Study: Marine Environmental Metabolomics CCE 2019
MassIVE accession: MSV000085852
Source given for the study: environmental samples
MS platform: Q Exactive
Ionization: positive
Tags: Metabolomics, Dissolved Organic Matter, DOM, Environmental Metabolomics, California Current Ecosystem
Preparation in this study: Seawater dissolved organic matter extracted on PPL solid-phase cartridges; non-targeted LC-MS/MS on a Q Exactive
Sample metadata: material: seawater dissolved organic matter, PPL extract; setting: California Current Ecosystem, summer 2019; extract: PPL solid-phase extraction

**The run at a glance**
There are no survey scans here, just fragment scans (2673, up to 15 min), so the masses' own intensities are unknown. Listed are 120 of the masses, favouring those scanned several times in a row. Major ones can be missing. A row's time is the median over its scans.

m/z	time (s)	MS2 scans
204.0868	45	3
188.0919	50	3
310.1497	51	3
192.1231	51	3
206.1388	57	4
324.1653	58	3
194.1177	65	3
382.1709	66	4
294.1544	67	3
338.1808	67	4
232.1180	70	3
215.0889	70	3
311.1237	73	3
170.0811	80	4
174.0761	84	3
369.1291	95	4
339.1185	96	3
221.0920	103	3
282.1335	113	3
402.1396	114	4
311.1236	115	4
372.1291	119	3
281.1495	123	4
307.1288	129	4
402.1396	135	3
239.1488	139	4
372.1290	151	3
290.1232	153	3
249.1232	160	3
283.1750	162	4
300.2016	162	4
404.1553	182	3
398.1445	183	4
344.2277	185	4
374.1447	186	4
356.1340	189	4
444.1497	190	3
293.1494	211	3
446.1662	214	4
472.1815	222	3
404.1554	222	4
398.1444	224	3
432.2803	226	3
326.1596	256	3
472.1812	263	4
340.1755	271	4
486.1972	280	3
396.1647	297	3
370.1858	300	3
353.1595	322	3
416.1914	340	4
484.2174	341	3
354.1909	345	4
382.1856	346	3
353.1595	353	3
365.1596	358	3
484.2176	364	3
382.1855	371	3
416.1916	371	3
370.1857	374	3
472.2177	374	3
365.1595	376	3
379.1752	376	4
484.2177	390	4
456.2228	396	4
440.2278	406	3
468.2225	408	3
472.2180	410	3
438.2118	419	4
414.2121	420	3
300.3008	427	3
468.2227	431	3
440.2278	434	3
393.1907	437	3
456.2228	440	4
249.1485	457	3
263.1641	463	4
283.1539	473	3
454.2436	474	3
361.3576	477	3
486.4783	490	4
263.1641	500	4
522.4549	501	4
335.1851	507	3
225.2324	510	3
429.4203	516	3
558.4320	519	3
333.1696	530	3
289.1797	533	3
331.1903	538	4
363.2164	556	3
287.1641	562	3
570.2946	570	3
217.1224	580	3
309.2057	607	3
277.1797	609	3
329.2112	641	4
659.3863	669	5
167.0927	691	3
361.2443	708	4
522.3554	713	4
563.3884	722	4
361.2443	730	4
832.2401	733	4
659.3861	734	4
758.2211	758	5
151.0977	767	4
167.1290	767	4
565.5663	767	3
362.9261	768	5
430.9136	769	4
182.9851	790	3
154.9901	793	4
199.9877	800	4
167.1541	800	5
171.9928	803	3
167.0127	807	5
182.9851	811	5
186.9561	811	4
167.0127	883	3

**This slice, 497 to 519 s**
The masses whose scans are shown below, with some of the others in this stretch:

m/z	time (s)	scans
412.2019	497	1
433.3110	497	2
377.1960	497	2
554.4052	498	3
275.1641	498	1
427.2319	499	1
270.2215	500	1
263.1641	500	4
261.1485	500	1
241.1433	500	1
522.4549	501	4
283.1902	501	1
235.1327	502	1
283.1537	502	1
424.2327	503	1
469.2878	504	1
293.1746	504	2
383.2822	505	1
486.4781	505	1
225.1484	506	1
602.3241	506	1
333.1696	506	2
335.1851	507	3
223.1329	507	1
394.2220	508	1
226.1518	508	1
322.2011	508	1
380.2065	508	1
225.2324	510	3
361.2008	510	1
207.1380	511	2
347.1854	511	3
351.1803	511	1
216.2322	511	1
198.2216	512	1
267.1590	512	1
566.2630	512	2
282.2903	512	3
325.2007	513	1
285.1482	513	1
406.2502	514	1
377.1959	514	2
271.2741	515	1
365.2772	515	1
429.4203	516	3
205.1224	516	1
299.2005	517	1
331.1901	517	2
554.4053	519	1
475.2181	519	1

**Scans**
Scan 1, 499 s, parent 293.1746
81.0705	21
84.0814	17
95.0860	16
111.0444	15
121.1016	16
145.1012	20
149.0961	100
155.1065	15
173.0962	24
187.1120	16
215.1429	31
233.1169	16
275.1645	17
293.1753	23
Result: Level 4: C17H24O4 | [M+H]+.
Peaks: 293.1753 C17H25O4+ (precursor) | 275.1645 C17H23O3+ (loss of H2O) | 215.1429 C15H19O+ (loss of C2H6O3) | 187.1120 C13H15O+ (loss of C4H10O3) | 173.0962 C12H13O+ (loss of C5H12O3) | 155.1065 C9H15O2+ (loss of C8H10O2) | 149.0961 C10H13O+ (loss of C7H12O3) | 121.1016 C9H13+ (loss of C8H12O4) | 111.0444 C6H7O2+ (loss of C11H18O2) | 95.0860 C7H11+ (loss of C10H14O4) | 81.0705 C6H9+

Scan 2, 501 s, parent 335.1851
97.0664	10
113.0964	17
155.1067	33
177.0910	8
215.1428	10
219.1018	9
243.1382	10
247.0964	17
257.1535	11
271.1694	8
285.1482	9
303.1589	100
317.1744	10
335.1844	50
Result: The ion is C19H27O5+.

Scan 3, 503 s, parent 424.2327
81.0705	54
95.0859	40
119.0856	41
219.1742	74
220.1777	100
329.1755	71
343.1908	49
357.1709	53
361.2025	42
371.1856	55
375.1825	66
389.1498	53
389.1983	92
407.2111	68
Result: Ion C22H34NO7+, likely [M+NH4]+ of C22H30O7; structure open. Confidence 0.83.
Structure candidates for C22H30O7 [M+NH4]+, most likely first: COC1=CC(C)C2CC3OC(=O)CC4C(C)(O)C5OCOC5C(C2(C)C1=O)C34C 0.29 | Longikaurin B, C=C1C(=O)C23C(O)C1CCC2C12CCCC(C)(COC(C)=O)C1C(O)C3(O)OC2 0.06 | none of these 0.65
Peaks: 389.1983 C22H29O6+ (loss of H2O + NH3) | 375.1825 C21H27O6+ | 371.1856 C22H27O5+ (loss of 2 H2O + NH3) | 361.2025 C21H29O5+ (loss of CH5NO2) | 357.1709 C21H25O5+ | 343.1908 C21H27O4+ | 329.1755 C20H25O4+ | 219.1742 C15H23O+ | 119.0856 C9H11+ | 95.0859 C7H11+ | 81.0705 C6H9+

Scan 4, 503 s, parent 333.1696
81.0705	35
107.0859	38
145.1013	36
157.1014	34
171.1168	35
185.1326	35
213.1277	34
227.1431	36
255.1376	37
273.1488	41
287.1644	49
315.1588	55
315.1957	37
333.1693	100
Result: The ion is C19H25O5+. Confidence 1.00.
Peaks: 333.1693 C19H25O5+ (precursor) | 287.1644 C18H23O3+ (loss of CH2O2) | 273.1488 C17H21O3+ (loss of C2H4O2) | 227.1431 C16H19O+ (loss of C3H6O4) | 213.1277 C15H17O+ (loss of C4H8O4) | 185.1326 C14H17+ (loss of C5H8O5) | 171.1168 C13H15+ (loss of C6H10O5) | 157.1014 C12H13+ (loss of C7H12O5) | 107.0859 C8H11+ | 81.0705 C6H9+

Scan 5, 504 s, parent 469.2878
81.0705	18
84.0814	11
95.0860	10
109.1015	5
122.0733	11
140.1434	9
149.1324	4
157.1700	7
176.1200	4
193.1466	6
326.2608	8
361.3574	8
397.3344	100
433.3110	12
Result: Low-mass fragments fit 157.1700 C9H21N2+, 140.1434 C9H18N+, 109.1015 C8H13+, 95.0860 C7H11+, 84.0814 C5H10N+, 81.0705 C6H9+. No confident formula. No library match.

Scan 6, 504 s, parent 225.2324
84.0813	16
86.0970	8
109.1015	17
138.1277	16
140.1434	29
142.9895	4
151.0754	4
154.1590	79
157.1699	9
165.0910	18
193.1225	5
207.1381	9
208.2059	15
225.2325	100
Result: Ion C14H29N2+, likely [M+H]+ of C14H28N2; structure open. Confidence 0.91.
Peaks: 225.2325 C14H29N2+ (precursor) | 208.2059 C14H26N+ (loss of NH3) | 157.1699 C9H21N2+ (loss of C5H8) | 154.1590 C10H20N+ (loss of C4H9N) | 140.1434 C9H18N+ (loss of C5H11N) | 138.1277 C9H16N+ (loss of C5H13N) | 109.1015 C8H13+ (loss of C6H16N2) | 86.0970 C5H12N+ (loss of C9H17N) | 84.0813 C5H10N+ (loss of C9H19N)

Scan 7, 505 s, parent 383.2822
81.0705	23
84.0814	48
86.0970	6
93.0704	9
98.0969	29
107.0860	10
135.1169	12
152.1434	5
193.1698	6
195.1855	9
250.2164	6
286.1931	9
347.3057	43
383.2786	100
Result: Mass differences fit HCl to 347.3057. Low-mass fragments fit 152.1434 C10H18N+, 135.1169 C10H15+, 107.0860 C8H11+, 98.0969 C6H12N+, 93.0704 C7H9+, 86.0970 C5H12N+, 84.0814 C5H10N+, 81.0705 C6H9+. No confident formula. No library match.

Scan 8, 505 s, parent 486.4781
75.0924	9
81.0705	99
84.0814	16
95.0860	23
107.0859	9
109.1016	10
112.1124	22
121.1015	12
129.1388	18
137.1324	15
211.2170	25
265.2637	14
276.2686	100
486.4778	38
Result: Ion C32H60N3+, likely [M+H]+ of C32H59N3; structure open. Confidence 0.77.
Structure candidates for C32H59N3 [M+H]+, most likely first: CC(C)=CCCC(C)=CCCC(C)=CCNCCCCNCCCNCC=C(C)CCC=C(C)C (in silico) 0.07 | CC(C)=CCCC(C)=CCCC(C)=CCNCCCCN(CC=C(C)CCC=C(C)C)CCCN (in silico) 0.03 | none of these 0.90
Peaks: 486.4778 C32H60N3+ (precursor) | 276.2686 C19H34N+ | 265.2637 C17H33N2+ | 211.2170 C13H27N2+ | 137.1324 C10H17+ | 129.1388 C7H17N2+ | 121.1015 C9H13+ | 112.1124 C7H14N+ | 109.1016 C8H13+ | 107.0859 C8H11+ | 95.0860 C7H11+ | 84.0814 C5H10N+ | 81.0705 C6H9+ | 75.0924 C3H11N2+

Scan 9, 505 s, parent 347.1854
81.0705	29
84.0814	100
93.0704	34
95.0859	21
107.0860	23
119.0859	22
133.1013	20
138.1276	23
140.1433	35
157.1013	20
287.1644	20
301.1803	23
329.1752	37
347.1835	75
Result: Mass differences fit H2O to 329.1752, CH2O2 to 301.1803, C2H4O2 to 287.1644. Low-mass fragments fit 157.1013 C12H13+, 140.1433 C9H18N+, 119.0859 C9H11+, 107.0860 C8H11+, 95.0859 C7H11+, 93.0704 C7H9+, 84.0814 C5H10N+, 81.0705 C6H9+. No confident formula. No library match.

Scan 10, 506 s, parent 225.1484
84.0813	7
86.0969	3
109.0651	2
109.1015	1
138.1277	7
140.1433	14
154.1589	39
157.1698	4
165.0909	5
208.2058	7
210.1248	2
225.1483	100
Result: Low-mass fragments fit 86.0969 C5H12N+. No confident formula. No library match.

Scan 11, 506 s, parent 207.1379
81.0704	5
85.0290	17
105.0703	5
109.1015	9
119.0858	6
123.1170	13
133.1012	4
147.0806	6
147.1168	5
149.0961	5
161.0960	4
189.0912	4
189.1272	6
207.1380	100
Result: The ion is C13H19O2+. Confidence 0.99.
Peaks: 207.1380 C13H19O2+ (precursor) | 189.1272 C13H17O+ (loss of H2O) | 161.0960 C11H13O+ (loss of C2H6O) | 149.0961 C10H13O+ (loss of C3H6O) | 147.1168 C11H15+ (loss of C2H4O2) | 147.0806 C10H11O+ (loss of C3H8O) | 123.1170 C9H15+ (loss of C4H4O2) | 119.0858 C9H11+ (loss of C4H8O2) | 109.1015 C8H13+ (loss of C5H6O2) | 105.0703 C8H9+ (loss of C5H10O2) | 85.0290 C4H5O2+ (loss of C9H14) | 81.0704 C6H9+ (loss of C7H10O2)

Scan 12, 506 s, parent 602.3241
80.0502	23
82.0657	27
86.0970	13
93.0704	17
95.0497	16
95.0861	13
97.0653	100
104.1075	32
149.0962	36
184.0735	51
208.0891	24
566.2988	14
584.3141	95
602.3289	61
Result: Mass differences fit H2O to 584.3141. Candidate ion formulas, none certain: C33H49NO7P+ 0.80; C35H44N3O6+ 0.08. Top candidate: [M+H]+ of C33H48NO7P. Under C33H49NO7P+: assigned ions: 584.3141 C33H47NO6P+, 184.0735 C5H15NO4P+, 149.0962 C10H13O+, 104.1075 C5H14NO+, 97.0653 C6H9O+, 95.0861 C7H11+, 95.0497 C6H7O+, 93.0704 C7H9+, 86.0970 C5H12N+, 82.0657 C5H8N+, 80.0502 C5H6N+. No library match.

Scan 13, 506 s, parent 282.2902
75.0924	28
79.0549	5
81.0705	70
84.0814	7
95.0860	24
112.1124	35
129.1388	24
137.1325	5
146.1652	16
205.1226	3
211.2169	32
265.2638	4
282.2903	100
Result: Ion C17H36N3+, likely [M+H]+ of C17H35N3; structure open. Confidence 0.99.
Structure candidates for C17H35N3 [M+H]+, most likely first: CC(C)=CCCC(C)=CCNCCCNCCCCN (in silico) 0.08 | CC(C)=CCCC(C)=CCNCCCCNCCCN (in silico) 0.06 | none of these 0.86
Peaks: 282.2903 C17H36N3+ (precursor) | 265.2638 C17H33N2+ (loss of NH3) | 211.2169 C13H27N2+ (loss of C4H9N) | 146.1652 C7H20N3+ (loss of C10H16) | 137.1325 C10H17+ (loss of C7H19N3) | 129.1388 C7H17N2+ (loss of C10H19N) | 112.1124 C7H14N+ (loss of C10H22N2) | 95.0860 C7H11+ (loss of C10H25N3) | 84.0814 C5H10N+ (loss of C12H26N2) | 81.0705 C6H9+ | 79.0549 C6H7+ | 75.0924 C3H11N2+

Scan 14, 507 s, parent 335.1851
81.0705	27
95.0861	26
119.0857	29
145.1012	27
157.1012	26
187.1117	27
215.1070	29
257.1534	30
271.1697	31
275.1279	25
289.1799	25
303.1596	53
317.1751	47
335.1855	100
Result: The ion is C19H27O5+. Confidence 1.00.
Peaks: 335.1855 C19H27O5+ (precursor) | 317.1751 C19H25O4+ (loss of H2O) | 303.1596 C18H23O4+ (loss of CH4O) | 289.1799 C18H25O3+ (loss of CH2O2) | 275.1279 C16H19O4+ (loss of C3H8O) | 271.1697 C18H23O2+ (loss of CH2O2 + H2O) | 215.1070 C14H15O2+ (loss of C5H12O3) | 187.1117 C13H15O+ (loss of C6H12O4) | 157.1012 C12H13+ (loss of C7H14O5) | 119.0857 C9H11+ | 95.0861 C7H11+ | 81.0705 C6H9+

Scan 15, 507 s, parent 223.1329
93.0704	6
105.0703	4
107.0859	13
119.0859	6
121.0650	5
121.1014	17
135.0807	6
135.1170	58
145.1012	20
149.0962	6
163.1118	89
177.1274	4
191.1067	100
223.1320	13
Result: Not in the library, but it fragments like a known compound (CCC1CC2C(=O)CCC2C(C(=O)N=C(C(=O)O)C(C)CC)C1) offset by -99.0684 = -C5H9NO. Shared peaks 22, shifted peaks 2. Likely C13H18O3, observed as [M+H]+. The link is tentative.
Peaks: 223.1320 C13H19O3+ (precursor) | 191.1067 C12H15O2+ (loss of CH4O) | 177.1274 C12H17O+ (loss of CH2O2) | 163.1118 C11H15O+ (loss of C2H4O2) | 135.1170 C10H15+ (loss of C3H4O3) | 135.0807 C9H11O+ (loss of C4H8O2) | 121.1014 C9H13+ (loss of C4H6O3) | 121.0650 C8H9O+ (loss of C5H10O2) | 119.0859 C9H11+ (loss of C4H8O3) | 107.0859 C8H11+ (loss of C5H8O3) | 105.0703 C8H9+ (loss of C5H10O3) | 93.0704 C7H9+ (loss of C6H10O3)

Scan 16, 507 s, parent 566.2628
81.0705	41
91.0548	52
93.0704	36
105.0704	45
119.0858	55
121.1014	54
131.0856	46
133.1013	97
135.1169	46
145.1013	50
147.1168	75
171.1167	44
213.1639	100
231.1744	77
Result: A weak lead: SQMG 16:4, C25H40O11S, [M+NH4]+. Confidence 0.56.
Peaks: 231.1744 C16H23O+ | 213.1639 C16H21+ | 171.1167 C13H15+ | 147.1168 C11H15+ | 135.1169 C10H15+ | 131.0856 C10H11+ | 121.1014 C9H13+ | 119.0858 C9H11+ | 105.0704 C8H9+ | 93.0704 C7H9+ | 91.0548 C7H7+ | 81.0705 C6H9+

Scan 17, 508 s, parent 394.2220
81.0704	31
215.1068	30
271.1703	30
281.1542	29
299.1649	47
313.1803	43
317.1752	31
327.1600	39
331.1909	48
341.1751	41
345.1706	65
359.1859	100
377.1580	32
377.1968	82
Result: Ion C21H32NO6+, likely [M+NH4]+ of C21H28O6; structure open. Confidence 0.97.
Peaks: 377.1968 C21H29O6+ (loss of NH3) | 359.1859 C21H27O5+ (loss of H2O + NH3) | 345.1706 C20H25O5+ | 341.1751 C21H25O4+ (loss of 2 H2O + NH3) | 331.1909 C20H27O4+ (loss of CH5NO2) | 327.1600 C20H23O4+ | 317.1752 C19H25O4+ (loss of C2H7NO2) | 313.1803 C20H25O3+ | 299.1649 C19H23O3+ | 281.1542 C19H21O2+ | 271.1703 C18H23O2+ (loss of C3H9NO4) | 215.1068 C14H15O2+ (loss of C7H17NO4) | 81.0704 C6H9+

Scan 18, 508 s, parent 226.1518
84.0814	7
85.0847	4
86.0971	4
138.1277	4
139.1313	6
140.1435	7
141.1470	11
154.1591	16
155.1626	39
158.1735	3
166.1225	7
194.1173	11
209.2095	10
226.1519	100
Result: Low-mass fragments fit 154.1591 C10H20N+, 86.0971 C5H12N+, 84.0814 C5H10N+. No confident formula. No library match.

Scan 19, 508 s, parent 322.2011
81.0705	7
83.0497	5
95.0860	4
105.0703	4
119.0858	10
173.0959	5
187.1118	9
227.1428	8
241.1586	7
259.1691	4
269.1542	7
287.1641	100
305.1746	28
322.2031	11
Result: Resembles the [M+NH4]+ spectrum of Psilostachyin B (C=C1C(=O)OC2C1CCC(C)=C1CCC(=O)OC12C, m/z 280.1543); the precursor differs by +C3H6. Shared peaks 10, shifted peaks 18. That gives C18H24O4 ([M+NH4]+). Treat the relationship as a lead only.
Peaks: 322.2031 C18H28NO4+ (precursor) | 305.1746 C18H25O4+ (loss of NH3) | 287.1641 C18H23O3+ (loss of H2O + NH3) | 269.1542 C18H21O2+ (loss of 2 H2O + NH3) | 259.1691 C17H23O2+ (loss of CH5NO2) | 241.1586 C17H21O+ | 227.1428 C16H19O+ | 187.1118 C13H15O+ (loss of C5H13NO3) | 119.0858 C9H11+ | 105.0703 C8H9+ | 81.0705 C6H9+

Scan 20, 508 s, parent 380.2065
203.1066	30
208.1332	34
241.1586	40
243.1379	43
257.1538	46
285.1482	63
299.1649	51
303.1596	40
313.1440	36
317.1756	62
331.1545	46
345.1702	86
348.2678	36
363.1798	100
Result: The ion is C20H30NO6+. Confidence 1.00.
Peaks: 345.1702 C20H25O5+ (loss of H2O + NH3) | 331.1545 C19H23O5+ | 317.1756 C19H25O4+ (loss of CH5NO2) | 313.1440 C19H21O4+ | 303.1596 C18H23O4+ (loss of C2H7NO2) | 299.1649 C19H23O3+ | 257.1538 C17H21O2+ (loss of C3H9NO4) | 243.1379 C16H19O2+ (loss of C4H11NO4) | 241.1586 C17H21O+ (loss of C3H9NO5) | 208.1332 C12H18NO2+ (loss of C8H12O4) | 203.1066 C13H15O2+ (loss of C7H15NO4)

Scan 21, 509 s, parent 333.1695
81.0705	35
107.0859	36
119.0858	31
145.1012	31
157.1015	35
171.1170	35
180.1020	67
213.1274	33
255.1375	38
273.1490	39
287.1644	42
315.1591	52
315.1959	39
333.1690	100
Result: The ion is C19H25O5+. Confidence 1.00.
Peaks: 333.1690 C19H25O5+ (precursor) | 315.1591 C19H23O4+ (loss of H2O) | 287.1644 C18H23O3+ (loss of CH2O2) | 273.1490 C17H21O3+ (loss of C2H4O2) | 213.1274 C15H17O+ (loss of C4H8O4) | 171.1170 C13H15+ (loss of C6H10O5) | 157.1015 C12H13+ (loss of C7H12O5) | 119.0858 C9H11+ | 107.0859 C8H11+ | 81.0705 C6H9+

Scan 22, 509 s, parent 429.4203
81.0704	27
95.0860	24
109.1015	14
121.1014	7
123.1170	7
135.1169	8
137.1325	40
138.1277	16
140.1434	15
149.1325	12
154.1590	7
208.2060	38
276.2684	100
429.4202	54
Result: [M+H]+ of C29H52N2; a weak lead is CC(C)=CCNCCCCN(CC=C(C)C)CC1C(C)=CCC2C(C)(C)CCCC12C or something close to it. Confidence 0.51.
Structure candidates for C29H52N2 [M+H]+, most likely first: CC(C)=CCNCCCCN(CC=C(C)C)CC1C(C)=CCC2C(C)(C)CCCC12C 0.19 | CC(C)=CCCC(C)=CCCC(C)=CCNCCCCNCC=C(C)CCC=C(C)C (in silico) 0.10 | none of these 0.71
Peaks: 429.4202 C29H53N2+ (precursor) | 276.2684 C19H34N+ (loss of C10H19N) | 208.2060 C14H26N+ | 154.1590 C10H20N+ | 149.1325 C11H17+ | 140.1434 C9H18N+ | 138.1277 C9H16N+ | 137.1325 C10H17+ | 135.1169 C10H15+ | 123.1170 C9H15+ | 121.1014 C9H13+ | 109.1015 C8H13+ | 95.0860 C7H11+ | 81.0704 C6H9+

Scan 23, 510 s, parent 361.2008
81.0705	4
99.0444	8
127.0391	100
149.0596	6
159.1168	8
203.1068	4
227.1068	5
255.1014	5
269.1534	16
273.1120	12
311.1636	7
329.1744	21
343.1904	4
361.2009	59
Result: The ion is C21H29O5+. Confidence 0.98.
Peaks: 361.2009 C21H29O5+ (precursor) | 343.1904 C21H27O4+ (loss of H2O) | 273.1120 C16H17O4+ (loss of C5H12O) | 227.1068 C15H15O2+ (loss of C6H14O3) | 203.1068 C13H15O2+ (loss of C8H14O3) | 159.1168 C12H15+ | 149.0596 C9H9O2+ | 127.0391 C6H7O3+ | 99.0444 C5H7O2+

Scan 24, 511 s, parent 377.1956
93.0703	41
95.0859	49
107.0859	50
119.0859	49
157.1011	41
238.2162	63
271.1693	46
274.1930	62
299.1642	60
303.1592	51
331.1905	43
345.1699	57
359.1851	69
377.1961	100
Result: Ion C21H29O6+, likely [M+H]+ of C21H28O6; structure open. Confidence 0.90.
Peaks: 377.1961 C21H29O6+ (precursor) | 345.1699 C20H25O5+ (loss of CH4O) | 331.1905 C20H27O4+ (loss of CH2O2) | 303.1592 C18H23O4+ (loss of C3H6O2) | 299.1642 C19H23O3+ (loss of C2H6O3) | 274.1930 C18H26O2+• | 271.1693 C18H23O2+ (loss of C3H6O4) | 157.1011 C12H13+ | 119.0859 C9H11+ | 107.0859 C8H11+ | 95.0859 C7H11+ | 93.0703 C7H9+

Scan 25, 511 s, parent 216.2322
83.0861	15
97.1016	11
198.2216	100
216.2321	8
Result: A weak lead: SPB 13:0;O, C13H29NO, [M+H]+. Confidence 0.59.
Peaks: 216.2321 C13H30NO+ (precursor) | 198.2216 C13H28N+ (loss of H2O) | 97.1016 C7H13+ | 83.0861 C6H11+

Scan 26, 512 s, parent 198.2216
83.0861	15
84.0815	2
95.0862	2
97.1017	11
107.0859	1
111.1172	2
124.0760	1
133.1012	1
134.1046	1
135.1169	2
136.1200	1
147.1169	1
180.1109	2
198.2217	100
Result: Appears at about the same time as scan 25, and together they fit one molecule, C13H29NO, as [M+H]+ there and [M+H-H2O]+ here. The ion is then C13H28N+.
Structure candidates for C13H27N [M+H]+, most likely first: tridec-12-en-1-amine, C=CCCCCCCCCCCCN 0.14 | none of these 0.86
Peaks: 198.2217 C13H28N+ (precursor) | 111.1172 C8H15+ (loss of C5H13N) | 97.1017 C7H13+ (loss of C6H15N) | 95.0862 C7H11+ | 84.0815 C5H10N+ (loss of C8H18) | 83.0861 C6H11+ (loss of C7H17N)

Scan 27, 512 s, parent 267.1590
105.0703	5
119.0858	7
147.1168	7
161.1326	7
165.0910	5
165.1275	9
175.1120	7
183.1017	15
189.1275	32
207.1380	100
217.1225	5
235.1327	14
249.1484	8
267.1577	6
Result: The ion is C15H23O4+. Confidence 1.00.
Peaks: 267.1577 C15H23O4+ (precursor) | 249.1484 C15H21O3+ (loss of H2O) | 235.1327 C14H19O3+ (loss of CH4O) | 217.1225 C14H17O2+ | 207.1380 C13H19O2+ (loss of C2H4O2) | 189.1275 C13H17O+ (loss of C2H6O3) | 183.1017 C10H15O3+ (loss of C5H8O) | 175.1120 C12H15O+ (loss of C3H8O3) | 165.1275 C11H17O+ (loss of C4H6O3) | 165.0910 C10H13O2+ (loss of C5H10O2) | 161.1326 C12H17+ (loss of C3H6O4) | 147.1168 C11H15+ (loss of C4H8O4) | 119.0858 C9H11+ (loss of C6H12O4) | 105.0703 C8H9+ (loss of C7H14O4)

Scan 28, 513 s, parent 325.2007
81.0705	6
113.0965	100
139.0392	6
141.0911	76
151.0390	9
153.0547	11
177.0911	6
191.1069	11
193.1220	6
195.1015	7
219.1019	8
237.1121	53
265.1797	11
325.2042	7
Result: The ion is C18H29O5+. Confidence 0.91.
Peaks: 325.2042 C18H29O5+ (precursor) | 265.1797 C16H25O3+ (loss of C2H4O2) | 237.1121 C13H17O4+ (loss of C5H12O) | 195.1015 C11H15O3+ (loss of C7H14O2) | 193.1220 C12H17O2+ (loss of C6H12O3) | 191.1069 C12H15O2+ (loss of C6H14O3) | 177.0911 C11H13O2+ (loss of C7H16O3) | 153.0547 C8H9O3+ (loss of C10H20O2) | 151.0390 C8H7O3+ (loss of C10H22O2) | 141.0911 C8H13O2+ (loss of C10H16O3) | 139.0392 C7H7O3+ (loss of C11H22O2) | 113.0965 C7H13O+ | 81.0705 C6H9+

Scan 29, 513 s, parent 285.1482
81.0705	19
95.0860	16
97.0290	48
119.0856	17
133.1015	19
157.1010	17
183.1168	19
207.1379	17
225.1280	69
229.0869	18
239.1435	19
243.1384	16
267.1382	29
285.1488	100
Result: The ion is C18H21O3+. Confidence 0.99.
Peaks: 285.1488 C18H21O3+ (precursor) | 267.1382 C18H19O2+ (loss of H2O) | 243.1384 C16H19O2+ (loss of C2H2O) | 239.1435 C17H19O+ (loss of CH2O2) | 229.0869 C14H13O3+ (loss of C4H8) | 225.1280 C16H17O+ (loss of C2H4O2) | 183.1168 C14H15+ (loss of C4H6O3) | 157.1010 C12H13+ (loss of C6H8O3) | 119.0856 C9H11+ (loss of C9H10O3) | 97.0290 C5H5O2+ (loss of C13H16O) | 95.0860 C7H11+ (loss of C11H10O3) | 81.0705 C6H9+

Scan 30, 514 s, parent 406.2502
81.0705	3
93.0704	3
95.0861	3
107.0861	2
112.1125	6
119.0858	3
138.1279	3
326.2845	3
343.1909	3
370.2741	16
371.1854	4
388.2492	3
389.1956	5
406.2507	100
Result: Mass differences fit HCl to 370.2741, HPO3 to 326.2845. Low-mass fragments fit 138.1279 C9H16N+, 119.0858 C9H11+, 112.1125 C7H14N+, 107.0861 C8H11+, 95.0861 C7H11+, 93.0704 C7H9+, 81.0705 C6H9+. Candidate ion formulas, none certain: C24H37ClNO2+ 0.11. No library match.

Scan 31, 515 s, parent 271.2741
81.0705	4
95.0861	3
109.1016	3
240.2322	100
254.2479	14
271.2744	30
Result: [M+H]+ of C16H34N2O; a weak lead is N-[3-(methylamino)propyl]dodecanamide, CCCCCCCCCCCC(=O)NCCCNC or something close to it. Confidence 0.64.
Peaks: 271.2744 C16H35N2O+ (precursor) | 254.2479 C16H32NO+ (loss of NH3) | 240.2322 C15H30NO+ (loss of CH5N)

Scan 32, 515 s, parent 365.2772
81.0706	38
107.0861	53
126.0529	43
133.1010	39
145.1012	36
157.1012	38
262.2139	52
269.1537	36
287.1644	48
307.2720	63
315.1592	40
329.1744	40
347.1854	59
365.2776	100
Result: [M+Na]+ of C19H38N2O3; a weak lead is Lauramidopropyl betaine, CCCCCCCCCCCC(=O)NCCC[N+](C)(C)CC(=O)[O-] or something close to it. Confidence 0.61. Likely class: Carboxylic acids and derivatives.
Peaks: 365.2776 C19H38N2NaO3+ (precursor) | 307.2720 C17H36N2NaO+ (loss of C2H2O2) | 157.1012 C12H13+ | 126.0529 C4H9NNaO2+ | 107.0861 C8H11+ | 81.0706 C6H9+

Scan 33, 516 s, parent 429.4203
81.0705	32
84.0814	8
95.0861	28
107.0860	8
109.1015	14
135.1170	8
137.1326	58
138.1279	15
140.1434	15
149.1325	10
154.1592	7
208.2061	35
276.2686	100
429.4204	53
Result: [M+H]+ of C29H52N2; a weak lead is CC(C)=CCNCCCCN(CC=C(C)C)CC1C(C)=CCC2C(C)(C)CCCC12C or something close to it. Confidence 0.51.
Structure candidates for C29H52N2 [M+H]+, most likely first: CC(C)=CCNCCCCN(CC=C(C)C)CC1C(C)=CCC2C(C)(C)CCCC12C 0.19 | CC(C)=CCCC(C)=CCCC(C)=CCNCCCCNCC=C(C)CCC=C(C)C (in silico) 0.10 | none of these 0.71
Peaks: 429.4204 C29H53N2+ (precursor) | 276.2686 C19H34N+ (loss of C10H19N) | 208.2061 C14H26N+ | 154.1592 C10H20N+ | 149.1325 C11H17+ | 140.1434 C9H18N+ | 138.1279 C9H16N+ | 137.1326 C10H17+ | 135.1170 C10H15+ | 109.1015 C8H13+ | 107.0860 C8H11+ | 95.0861 C7H11+ | 84.0814 C5H10N+ | 81.0705 C6H9+

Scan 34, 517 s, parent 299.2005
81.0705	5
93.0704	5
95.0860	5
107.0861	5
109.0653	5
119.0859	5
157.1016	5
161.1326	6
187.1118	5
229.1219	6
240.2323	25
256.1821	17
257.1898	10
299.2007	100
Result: The ion is C20H27O2+. Confidence 1.00.
Peaks: 299.2007 C20H27O2+ (precursor) | 256.1821 C18H24O+• | 187.1118 C13H15O+ (loss of C7H12O) | 161.1326 C12H17+ (loss of C8H10O2) | 157.1016 C12H13+ (loss of C8H14O2) | 119.0859 C9H11+ (loss of C11H16O2) | 109.0653 C7H9O+ (loss of C13H18O) | 107.0861 C8H11+ (loss of C12H16O2) | 95.0860 C7H11+ | 93.0704 C7H9+ | 81.0705 C6H9+

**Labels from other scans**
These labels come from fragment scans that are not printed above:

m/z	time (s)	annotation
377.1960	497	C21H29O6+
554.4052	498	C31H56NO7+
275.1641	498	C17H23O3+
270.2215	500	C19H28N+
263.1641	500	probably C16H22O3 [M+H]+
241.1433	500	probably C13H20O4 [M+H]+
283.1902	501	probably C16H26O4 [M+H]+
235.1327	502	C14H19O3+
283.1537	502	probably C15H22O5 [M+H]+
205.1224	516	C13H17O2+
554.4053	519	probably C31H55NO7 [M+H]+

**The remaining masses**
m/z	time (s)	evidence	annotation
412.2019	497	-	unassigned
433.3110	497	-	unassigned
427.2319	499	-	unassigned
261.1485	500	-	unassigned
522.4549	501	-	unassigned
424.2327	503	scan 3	probably C22H30O7 [M+NH4]+
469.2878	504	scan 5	unassigned
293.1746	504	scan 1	probably C17H24O4 [M+H]+
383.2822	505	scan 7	unassigned
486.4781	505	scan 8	probably C32H59N3 [M+H]+
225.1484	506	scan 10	unassigned
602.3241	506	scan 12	unassigned
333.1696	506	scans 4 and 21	C19H25O5+
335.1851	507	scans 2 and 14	probably C19H27O5+
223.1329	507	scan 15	probably C13H18O3 [M+H]+
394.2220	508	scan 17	probably C21H28O6 [M+NH4]+
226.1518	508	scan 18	unassigned
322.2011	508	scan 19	probably C18H24O4 [M+NH4]+
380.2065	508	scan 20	C20H30NO6+
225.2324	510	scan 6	probably C14H28N2 [M+H]+
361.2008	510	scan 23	C21H29O5+
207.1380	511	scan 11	C13H19O2+
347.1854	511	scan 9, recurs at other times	unassigned (perhaps background, or a peak's tail)
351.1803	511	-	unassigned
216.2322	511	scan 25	tentatively SPB 13:0;O, C13H29NO [M+H]+
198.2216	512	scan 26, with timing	probably [M+H-H2O]+ of the molecule that gives 216.2322 (tentatively SPB 13:0;O)
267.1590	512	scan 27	C15H23O4+
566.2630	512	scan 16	tentatively SQMG 16:4, C25H40O11S [M+NH4]+
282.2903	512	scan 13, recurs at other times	probably C17H35N3 [M+H]+ (perhaps background, or a peak's tail)
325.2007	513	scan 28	C18H29O5+
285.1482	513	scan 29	C18H21O3+
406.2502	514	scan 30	unassigned
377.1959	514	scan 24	probably C21H28O6 [M+H]+
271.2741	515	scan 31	tentatively N-[3-(methylamino)propyl]dodecanamide or an isomer, C16H34N2O [M+H]+, usually a lab contaminant
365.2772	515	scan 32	tentatively Lauramidopropyl betaine or an isomer, C19H38N2O3 [M+Na]+, usually a lab contaminant
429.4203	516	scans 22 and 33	tentatively CC(C)=CCNCCCCN(CC=C(C)C)CC1C(C)=CCC2C(C)(C)CCCC12C or an isomer, C29H52N2 [M+H]+
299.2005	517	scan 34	C20H27O2+
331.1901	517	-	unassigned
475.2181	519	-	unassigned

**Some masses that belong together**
- At 511 s, 2 masses probably come from one molecule, tentatively SPB 13:0;O (C13H29NO): 216.2322 [M+H]+ and 198.2216 [M+H-H2O]+.